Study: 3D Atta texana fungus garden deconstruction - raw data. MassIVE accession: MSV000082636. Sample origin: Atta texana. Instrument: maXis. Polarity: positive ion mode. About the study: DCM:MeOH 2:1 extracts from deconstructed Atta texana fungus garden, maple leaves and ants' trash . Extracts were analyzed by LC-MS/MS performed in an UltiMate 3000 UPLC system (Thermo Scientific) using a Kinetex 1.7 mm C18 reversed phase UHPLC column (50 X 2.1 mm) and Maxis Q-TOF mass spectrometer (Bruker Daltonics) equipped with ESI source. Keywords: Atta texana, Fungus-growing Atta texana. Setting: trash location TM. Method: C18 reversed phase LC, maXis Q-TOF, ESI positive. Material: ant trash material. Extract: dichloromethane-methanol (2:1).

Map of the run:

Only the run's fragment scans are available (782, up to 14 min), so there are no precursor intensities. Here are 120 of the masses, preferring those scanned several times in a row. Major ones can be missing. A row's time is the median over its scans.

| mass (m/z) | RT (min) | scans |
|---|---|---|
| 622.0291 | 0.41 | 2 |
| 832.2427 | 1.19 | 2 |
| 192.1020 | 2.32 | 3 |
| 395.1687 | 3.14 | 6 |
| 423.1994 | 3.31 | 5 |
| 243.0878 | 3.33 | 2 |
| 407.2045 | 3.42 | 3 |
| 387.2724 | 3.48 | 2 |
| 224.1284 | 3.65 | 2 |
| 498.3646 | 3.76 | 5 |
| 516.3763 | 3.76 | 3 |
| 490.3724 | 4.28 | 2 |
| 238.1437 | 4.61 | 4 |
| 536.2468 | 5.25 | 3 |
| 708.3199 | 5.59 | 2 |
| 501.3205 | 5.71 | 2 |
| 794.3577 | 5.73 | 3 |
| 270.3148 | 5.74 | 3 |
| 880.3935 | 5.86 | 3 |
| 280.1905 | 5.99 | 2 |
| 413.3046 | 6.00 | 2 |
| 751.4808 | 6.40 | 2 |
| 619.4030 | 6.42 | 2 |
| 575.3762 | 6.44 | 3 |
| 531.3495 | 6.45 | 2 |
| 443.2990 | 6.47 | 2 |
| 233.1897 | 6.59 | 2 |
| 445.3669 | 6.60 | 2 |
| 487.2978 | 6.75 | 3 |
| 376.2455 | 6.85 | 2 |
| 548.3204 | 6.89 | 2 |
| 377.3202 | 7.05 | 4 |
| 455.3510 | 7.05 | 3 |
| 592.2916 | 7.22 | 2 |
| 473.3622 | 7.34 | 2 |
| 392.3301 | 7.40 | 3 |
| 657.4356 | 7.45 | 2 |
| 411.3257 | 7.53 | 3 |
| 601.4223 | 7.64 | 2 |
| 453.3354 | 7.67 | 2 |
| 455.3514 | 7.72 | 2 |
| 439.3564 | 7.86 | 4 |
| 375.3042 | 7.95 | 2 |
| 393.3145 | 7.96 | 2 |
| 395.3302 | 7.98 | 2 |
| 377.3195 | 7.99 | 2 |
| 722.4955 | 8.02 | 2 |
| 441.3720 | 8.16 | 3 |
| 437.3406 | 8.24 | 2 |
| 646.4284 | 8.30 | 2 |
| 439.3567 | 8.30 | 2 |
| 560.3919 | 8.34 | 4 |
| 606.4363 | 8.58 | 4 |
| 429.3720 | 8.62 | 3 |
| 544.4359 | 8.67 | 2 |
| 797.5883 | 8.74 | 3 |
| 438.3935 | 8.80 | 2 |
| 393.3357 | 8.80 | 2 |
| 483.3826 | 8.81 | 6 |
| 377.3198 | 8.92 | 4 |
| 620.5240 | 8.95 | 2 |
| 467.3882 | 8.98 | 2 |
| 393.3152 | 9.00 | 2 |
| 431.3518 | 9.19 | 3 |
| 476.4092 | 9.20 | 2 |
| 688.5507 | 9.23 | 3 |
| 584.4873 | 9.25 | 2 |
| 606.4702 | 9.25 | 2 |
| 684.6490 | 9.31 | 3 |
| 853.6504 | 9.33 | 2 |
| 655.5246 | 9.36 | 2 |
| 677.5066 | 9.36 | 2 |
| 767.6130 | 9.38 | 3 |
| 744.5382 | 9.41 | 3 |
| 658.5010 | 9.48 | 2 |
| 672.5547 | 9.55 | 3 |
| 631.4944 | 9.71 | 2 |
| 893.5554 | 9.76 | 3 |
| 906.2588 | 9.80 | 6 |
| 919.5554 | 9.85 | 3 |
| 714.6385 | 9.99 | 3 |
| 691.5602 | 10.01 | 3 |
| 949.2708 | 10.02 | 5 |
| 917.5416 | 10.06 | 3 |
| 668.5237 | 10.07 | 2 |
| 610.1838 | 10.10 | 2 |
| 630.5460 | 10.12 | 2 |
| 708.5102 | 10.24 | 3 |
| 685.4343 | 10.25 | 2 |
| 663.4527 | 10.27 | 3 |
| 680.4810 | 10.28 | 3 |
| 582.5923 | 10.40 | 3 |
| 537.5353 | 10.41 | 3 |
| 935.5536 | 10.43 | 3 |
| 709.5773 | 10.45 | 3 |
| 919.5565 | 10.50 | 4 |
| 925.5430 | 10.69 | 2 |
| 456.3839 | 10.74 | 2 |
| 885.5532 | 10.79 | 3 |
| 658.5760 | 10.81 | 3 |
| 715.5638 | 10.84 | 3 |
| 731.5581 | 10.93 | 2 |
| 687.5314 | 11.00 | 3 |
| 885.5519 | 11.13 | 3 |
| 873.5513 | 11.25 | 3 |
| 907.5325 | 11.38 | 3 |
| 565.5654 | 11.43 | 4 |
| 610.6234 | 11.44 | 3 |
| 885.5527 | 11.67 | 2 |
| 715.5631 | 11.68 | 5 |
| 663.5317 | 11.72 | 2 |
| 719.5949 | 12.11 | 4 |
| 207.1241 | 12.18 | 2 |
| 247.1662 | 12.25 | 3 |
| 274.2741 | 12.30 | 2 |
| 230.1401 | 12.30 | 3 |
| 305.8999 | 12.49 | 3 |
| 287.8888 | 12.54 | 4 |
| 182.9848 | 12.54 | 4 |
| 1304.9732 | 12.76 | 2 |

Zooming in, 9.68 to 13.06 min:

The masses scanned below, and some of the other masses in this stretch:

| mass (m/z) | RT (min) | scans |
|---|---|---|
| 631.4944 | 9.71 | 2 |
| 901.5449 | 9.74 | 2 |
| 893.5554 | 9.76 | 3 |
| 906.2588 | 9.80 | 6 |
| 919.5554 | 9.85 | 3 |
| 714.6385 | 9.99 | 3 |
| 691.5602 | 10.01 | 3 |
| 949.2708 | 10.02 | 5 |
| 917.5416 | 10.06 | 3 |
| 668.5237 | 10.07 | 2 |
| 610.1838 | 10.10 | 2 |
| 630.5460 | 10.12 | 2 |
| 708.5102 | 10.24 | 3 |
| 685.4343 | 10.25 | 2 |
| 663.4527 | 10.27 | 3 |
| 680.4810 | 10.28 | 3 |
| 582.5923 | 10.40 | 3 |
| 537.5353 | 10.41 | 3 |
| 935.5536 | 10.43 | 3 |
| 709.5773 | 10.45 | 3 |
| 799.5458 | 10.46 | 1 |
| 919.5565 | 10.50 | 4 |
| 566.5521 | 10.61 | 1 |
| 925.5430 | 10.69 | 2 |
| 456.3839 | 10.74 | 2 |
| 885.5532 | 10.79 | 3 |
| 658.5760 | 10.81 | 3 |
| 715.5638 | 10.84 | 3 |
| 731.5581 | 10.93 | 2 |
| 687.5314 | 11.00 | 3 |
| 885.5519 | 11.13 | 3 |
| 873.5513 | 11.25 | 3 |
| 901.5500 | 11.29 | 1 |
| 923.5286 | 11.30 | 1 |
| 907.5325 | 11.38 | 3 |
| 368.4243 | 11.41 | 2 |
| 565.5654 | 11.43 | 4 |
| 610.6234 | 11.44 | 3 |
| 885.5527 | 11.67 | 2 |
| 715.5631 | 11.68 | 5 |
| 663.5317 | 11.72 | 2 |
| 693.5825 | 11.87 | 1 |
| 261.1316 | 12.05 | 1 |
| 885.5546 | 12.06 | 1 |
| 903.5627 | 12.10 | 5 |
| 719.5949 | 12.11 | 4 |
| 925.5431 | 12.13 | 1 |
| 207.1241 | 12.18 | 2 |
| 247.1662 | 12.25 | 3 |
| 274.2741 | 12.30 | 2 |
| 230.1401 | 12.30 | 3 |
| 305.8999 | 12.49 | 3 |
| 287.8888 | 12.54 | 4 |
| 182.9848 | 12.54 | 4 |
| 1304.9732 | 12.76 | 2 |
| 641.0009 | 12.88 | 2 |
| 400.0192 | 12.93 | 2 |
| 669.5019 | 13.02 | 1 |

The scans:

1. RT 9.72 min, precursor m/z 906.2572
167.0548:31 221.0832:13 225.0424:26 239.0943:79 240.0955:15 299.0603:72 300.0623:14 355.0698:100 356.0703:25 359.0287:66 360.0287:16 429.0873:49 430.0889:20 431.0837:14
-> Reads as siloxane background ion.

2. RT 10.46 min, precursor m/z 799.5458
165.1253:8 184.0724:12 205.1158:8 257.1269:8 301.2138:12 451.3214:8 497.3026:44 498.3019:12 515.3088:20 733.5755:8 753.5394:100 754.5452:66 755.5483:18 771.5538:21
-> Mass differences fit CO to 771.5538, CH2O2 to 753.5394.

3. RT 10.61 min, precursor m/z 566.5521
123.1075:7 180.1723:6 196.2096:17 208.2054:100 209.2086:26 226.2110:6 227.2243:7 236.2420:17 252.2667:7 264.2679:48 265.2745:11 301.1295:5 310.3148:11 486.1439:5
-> Assigned product ions: 264.2679 C18H34N+, 208.2054 C14H26N+. ceramide; Cer 36:1;O2; C36H71NO3; [M+H]+. Sum composition; the individual chains are not resolved.

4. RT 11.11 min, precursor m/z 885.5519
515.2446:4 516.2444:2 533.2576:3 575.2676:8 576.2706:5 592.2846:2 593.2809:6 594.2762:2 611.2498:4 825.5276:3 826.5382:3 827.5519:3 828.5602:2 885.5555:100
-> Best ion formula, uncertain: C55H73N4O6+.
Structure candidates for C55H72N4O6 [M+H]+, most likely first:
  CC=C1c2cc3[nH]c4c(c3C)C(=O)C(C(=O)OC)=c4c3nc(cc4[nH]c(cc(n2)C1C)c(=C(C)O)c4C)C(C)C3CCC(=O)OCC=C(C)CCCC(C)CCCC(C)CCC=C(C)C 21%
  CCC1c2cc3[nH]c4c(c3C)C(=O)C(C(=O)OC)=c4c3nc(cc4[nH]c(cc(n2)C1C)c(=C(C)O)c4C)C(C)C3CCC(=O)OCC=C(C)CCCC(C)CCC=C(C)CCC=C(C)C 6%
  CC=C1c2cc3[nH]c4c(c5nc(cc6[nH]c(cc(n2)C1C)c(C(C)=O)c6C)C(C)C5CCC(=O)OCC=C(C)CCCC(C)CCCC(C)CCC=C(C)C)C(C(=O)OC)=C(O)c4c3C 5%
  something else 68%

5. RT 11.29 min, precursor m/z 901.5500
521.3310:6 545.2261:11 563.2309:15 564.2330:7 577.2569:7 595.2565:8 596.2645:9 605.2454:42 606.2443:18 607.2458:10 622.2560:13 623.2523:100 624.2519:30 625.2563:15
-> [M+H]+ of C55H72N4O7; a weak lead is C=CC1=C(C)C2=NC1=CC1=NC(=C(CC)C1=CO)C=c1[nH]c3c(c1C)C(=O)C(O)(C(=O)OC)C=3C1=NC(=C2)C(C)C1CCC(=O)OCC=C(C)CCCC(C)CCCC(C)CCCC(C)C or something close to it.

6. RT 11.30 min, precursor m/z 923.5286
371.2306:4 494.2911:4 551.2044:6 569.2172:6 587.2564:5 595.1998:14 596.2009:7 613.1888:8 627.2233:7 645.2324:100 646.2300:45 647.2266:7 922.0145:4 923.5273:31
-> Comes out with scan 5, and the two masses fit one molecule, C55H72N4O7, as [M+H]+ there and [M+Na]+ here. That would make the ion C55H72N4NaO7+.

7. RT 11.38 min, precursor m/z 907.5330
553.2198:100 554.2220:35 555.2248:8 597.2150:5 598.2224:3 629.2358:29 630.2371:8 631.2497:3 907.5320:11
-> Peaks explained: 629.2358 C35H34N4NaO6+, 553.2198 C33H30N4NaO3+. Best ion formula, uncertain: C55H72N4NaO6+.
Structure candidates for C55H72N4O6 [M+Na]+, most likely first:
  Pheophytin-b, C=Cc1c(C)c2cc3nc(c4c5[nH]c(cc6nc(cc1[nH]2)C(C=O)=C6CC)c(C)c5C(=O)C4C(=O)OC)C(CCC(=O)OCC=C(C)CCCC(C)CCCC(C)CCCC(C)C)C3C 13%
  something else 87%

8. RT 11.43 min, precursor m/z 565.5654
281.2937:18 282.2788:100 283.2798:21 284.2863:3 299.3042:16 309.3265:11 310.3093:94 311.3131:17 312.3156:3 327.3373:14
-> Assigned ions: 327.3373 C20H43N2O+, 310.3093 C20H40NO+, 309.3265 C20H41N2+, 299.3042 C18H39N2O+, 282.2788 C18H36NO+, 281.2937 C18H37N2+. Likely N-[2-(hexadecanoylamino)ethyl]octadecanamide, CCCCCCCCCCCCCCCCCC(=O)NCCNC(=O)CCCCCCCCCCCCCCC or a close isomer (C36H72N2O2, [M+H]+). Class: Fatty Acyls.

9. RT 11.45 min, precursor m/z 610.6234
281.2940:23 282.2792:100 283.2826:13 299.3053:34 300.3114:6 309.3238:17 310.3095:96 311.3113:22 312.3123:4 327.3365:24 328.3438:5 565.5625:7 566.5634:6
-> Candidate ion formulas, none certain: C38H80N3O2+, score 0.43.

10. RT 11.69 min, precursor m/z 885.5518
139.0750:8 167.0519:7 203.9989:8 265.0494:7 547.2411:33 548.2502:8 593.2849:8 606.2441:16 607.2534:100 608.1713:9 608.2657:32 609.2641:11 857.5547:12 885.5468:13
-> Mass differences fit CO to 857.5547. C55H73N4O6+; most likely C55H72N4O6 as [M+H]+. No structure assigned.

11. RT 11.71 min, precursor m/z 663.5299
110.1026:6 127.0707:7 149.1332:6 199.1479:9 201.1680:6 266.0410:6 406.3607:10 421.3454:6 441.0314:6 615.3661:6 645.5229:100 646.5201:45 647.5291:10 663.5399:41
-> Reads as inorganic or metal-containing ion.

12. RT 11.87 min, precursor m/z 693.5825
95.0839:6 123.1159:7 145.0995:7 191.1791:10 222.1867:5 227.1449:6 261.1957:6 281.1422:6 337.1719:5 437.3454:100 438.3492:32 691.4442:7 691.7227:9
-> Best ion formula, uncertain: C46H77O4+. A better scan would help confirm this.

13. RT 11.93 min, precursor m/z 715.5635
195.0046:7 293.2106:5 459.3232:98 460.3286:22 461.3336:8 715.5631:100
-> Best ion formula, uncertain: C46H76NaO4+. Another ion of the same compound would help confirm this.

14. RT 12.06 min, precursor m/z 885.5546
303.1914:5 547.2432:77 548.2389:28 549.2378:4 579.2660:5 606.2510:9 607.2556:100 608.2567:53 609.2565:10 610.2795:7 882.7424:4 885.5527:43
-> Best ion formula, uncertain: C55H73N4O6+. A better scan would help confirm this.

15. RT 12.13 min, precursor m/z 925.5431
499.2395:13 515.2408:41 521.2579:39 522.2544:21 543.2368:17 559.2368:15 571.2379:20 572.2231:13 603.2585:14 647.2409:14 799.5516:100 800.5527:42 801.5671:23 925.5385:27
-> Fragment formulas: 559.2368 C34H31N4O4+, 522.2544 C36H32N3O+. [M+Na]+ of C55H74N4O7; a weak lead is C=Cc1c(C)c2cc3nc(c4c5nc(cc6[nH]c(cc1[nH]2)c(C)c6CC)C(C)=C5C(=O)OC4(O)C(=O)OC)C(CCC(=O)OCC=C(C)CCCC(C)CCCC(C)CCCC(C)C)C3C or something close to it.

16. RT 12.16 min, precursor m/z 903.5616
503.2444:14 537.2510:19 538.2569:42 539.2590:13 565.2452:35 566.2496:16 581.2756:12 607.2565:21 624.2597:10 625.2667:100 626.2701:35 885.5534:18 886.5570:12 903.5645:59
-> Mass differences fit H2O to 885.5534. Best ion formula, uncertain: C55H75N4O7+. Another ion of the same compound would help confirm this.

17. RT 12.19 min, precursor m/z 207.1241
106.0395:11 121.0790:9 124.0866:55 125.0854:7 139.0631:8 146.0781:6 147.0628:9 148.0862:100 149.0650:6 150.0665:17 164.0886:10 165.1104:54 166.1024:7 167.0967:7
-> C10H15N4O+; most likely C10H14N4O as [M+H]+. No structure assigned. A better scan would help confirm this.

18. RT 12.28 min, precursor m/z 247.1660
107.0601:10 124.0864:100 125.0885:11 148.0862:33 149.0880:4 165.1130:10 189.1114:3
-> Best ion formula, uncertain: C12H19N6+.

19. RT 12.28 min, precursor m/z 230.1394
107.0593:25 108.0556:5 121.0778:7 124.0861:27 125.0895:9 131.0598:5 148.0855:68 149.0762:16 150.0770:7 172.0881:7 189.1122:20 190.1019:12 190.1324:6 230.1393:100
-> Composition C12H16N5+; not identified further. A better scan would help confirm this.

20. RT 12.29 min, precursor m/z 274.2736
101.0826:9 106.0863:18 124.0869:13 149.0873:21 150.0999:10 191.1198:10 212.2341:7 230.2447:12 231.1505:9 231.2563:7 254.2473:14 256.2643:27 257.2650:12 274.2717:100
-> Mass differences fit H2O to 256.2643. Fragments with one fitting formula: 106.0863 C4H12NO2+.

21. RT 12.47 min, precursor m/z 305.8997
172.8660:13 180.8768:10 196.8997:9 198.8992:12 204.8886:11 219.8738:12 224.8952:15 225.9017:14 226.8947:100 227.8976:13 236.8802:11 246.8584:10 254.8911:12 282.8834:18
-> Reads as inorganic or metal-containing ion.

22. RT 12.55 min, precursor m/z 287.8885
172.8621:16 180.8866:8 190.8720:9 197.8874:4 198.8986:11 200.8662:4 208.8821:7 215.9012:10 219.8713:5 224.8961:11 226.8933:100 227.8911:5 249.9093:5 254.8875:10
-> Reads as inorganic or metal-containing ion.

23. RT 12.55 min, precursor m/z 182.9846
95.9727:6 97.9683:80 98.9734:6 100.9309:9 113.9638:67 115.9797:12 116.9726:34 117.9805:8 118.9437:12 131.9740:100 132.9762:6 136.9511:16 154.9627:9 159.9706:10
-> Reads as inorganic or metal-containing ion.

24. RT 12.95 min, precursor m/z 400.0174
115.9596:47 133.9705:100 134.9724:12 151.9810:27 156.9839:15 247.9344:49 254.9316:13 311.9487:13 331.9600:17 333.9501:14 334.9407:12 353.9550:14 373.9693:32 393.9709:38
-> Reads as inorganic or metal-containing ion.

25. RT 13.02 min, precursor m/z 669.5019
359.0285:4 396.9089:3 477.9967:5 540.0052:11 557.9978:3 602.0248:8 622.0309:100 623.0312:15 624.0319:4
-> Reads as siloxane background ion. A better scan would help confirm this.

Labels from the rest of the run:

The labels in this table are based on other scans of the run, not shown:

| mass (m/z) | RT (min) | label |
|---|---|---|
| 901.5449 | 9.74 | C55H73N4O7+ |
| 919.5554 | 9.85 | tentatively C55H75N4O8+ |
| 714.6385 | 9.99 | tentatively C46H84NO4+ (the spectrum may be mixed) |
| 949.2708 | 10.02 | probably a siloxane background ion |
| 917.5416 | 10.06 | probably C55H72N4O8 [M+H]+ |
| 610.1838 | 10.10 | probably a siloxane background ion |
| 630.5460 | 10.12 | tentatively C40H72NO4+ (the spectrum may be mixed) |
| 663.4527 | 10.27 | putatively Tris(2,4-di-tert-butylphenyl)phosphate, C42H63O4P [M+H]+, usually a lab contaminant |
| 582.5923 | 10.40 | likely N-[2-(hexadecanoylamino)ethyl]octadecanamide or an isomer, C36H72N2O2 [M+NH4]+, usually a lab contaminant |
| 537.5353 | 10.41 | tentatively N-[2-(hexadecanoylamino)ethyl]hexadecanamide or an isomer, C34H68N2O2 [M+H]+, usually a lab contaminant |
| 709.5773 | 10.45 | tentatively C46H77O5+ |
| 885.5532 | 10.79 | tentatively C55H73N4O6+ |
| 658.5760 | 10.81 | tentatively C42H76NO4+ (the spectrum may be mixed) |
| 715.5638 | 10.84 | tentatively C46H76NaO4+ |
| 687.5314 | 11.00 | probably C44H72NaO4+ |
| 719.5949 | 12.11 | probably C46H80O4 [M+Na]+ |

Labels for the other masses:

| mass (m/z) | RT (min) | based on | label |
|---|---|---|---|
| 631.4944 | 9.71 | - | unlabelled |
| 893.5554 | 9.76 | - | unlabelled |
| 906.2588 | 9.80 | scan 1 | probably a siloxane background ion |
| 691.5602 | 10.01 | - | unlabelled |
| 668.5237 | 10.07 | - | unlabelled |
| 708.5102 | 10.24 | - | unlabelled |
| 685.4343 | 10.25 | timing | probably [M+Na]+ of the molecule that gives 663.4527 (putatively Tris(2,4-di-tert-butylphenyl)phosphate), usually a lab contaminant |
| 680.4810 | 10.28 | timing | probably [M+NH4]+ of the molecule that gives 663.4527 (putatively Tris(2,4-di-tert-butylphenyl)phosphate), usually a lab contaminant |
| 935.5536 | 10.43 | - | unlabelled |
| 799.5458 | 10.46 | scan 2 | unlabelled |
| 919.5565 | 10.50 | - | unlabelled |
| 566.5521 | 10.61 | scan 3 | Cer 36:1;O2, C36H71NO3 [M+H]+ |
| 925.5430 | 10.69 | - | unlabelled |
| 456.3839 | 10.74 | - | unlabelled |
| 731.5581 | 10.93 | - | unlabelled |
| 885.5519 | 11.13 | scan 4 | tentatively C55H73N4O6+ |
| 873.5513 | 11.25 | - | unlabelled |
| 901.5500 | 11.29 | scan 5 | tentatively C=CC1=C(C)C2=NC1=CC1=NC(=C(CC)C1=CO)C=c1[nH]c3c(c1C)C(=O)C(O)(C(=O)OC)C=3C1=NC(=C2)C(C)C1CCC(=O)OCC=C(C)CCCC(C)CCCC(C)CCCC(C)C or an isomer, C55H72N4O7 [M+H]+ |
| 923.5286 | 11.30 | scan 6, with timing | probably [M+Na]+ of the molecule that gives 901.5500 (C55H72N4O7) |
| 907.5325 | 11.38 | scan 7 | tentatively C55H72N4NaO6+ |
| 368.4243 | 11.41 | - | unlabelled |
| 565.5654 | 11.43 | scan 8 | likely N-[2-(hexadecanoylamino)ethyl]octadecanamide or an isomer, C36H72N2O2 [M+H]+, usually a lab contaminant |
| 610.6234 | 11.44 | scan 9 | unlabelled |
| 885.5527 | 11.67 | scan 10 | probably C55H72N4O6 [M+H]+ |
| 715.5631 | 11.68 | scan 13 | tentatively C46H76NaO4+ |
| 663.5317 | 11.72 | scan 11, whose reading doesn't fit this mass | unlabelled |
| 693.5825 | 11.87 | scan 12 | tentatively C46H77O4+ |
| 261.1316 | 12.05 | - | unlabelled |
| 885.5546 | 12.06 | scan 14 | tentatively C55H73N4O6+ |
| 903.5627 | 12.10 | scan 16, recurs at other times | tentatively C55H75N4O7+ (perhaps background, or a peak's tail) |
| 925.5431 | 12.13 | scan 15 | tentatively C=Cc1c(C)c2cc3nc(c4c5nc(cc6[nH]c(cc1[nH]2)c(C)c6CC)C(C)=C5C(=O)OC4(O)C(=O)OC)C(CCC(=O)OCC=C(C)CCCC(C)CCCC(C)CCCC(C)C)C3C or an isomer, C55H74N4O7 [M+Na]+ |
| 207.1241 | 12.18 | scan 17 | probably C10H14N4O [M+H]+ |
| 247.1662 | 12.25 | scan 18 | tentatively C12H19N6+ |
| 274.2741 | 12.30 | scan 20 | unlabelled |
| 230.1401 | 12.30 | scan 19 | probably C12H16N5+ |
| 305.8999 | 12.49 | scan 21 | probably an inorganic or metal-containing ion |
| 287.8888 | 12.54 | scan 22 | probably an inorganic or metal-containing ion |
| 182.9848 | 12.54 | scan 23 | probably an inorganic or metal-containing ion |
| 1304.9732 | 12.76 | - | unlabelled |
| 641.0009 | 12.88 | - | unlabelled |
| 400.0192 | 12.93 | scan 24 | probably an inorganic or metal-containing ion |
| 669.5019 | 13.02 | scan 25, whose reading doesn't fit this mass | unlabelled |

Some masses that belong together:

- At 10.27 min, 3 masses probably come from one molecule, putatively Tris(2,4-di-tert-butylphenyl)phosphate (C42H63O4P), usually a lab contaminant: 663.4527 [M+H]+, 685.4343 [M+Na]+ and 680.4810 [M+NH4]+.
- At 11.29 min, 2 masses probably come from one molecule, tentatively C=CC1=C(C)C2=NC1=CC1=NC(=C(CC)C1=CO)C=c1[nH]c3c(c1C)C(=O)C(O)(C(=O)OC)C=3C1=NC(=C2)C(C)C1CCC(=O)OCC=C(C)CCCC(C)CCCC(C)CCCC(C)C or an isomer (C55H72N4O7): 901.5500 [M+H]+ and 923.5286 [M+Na]+.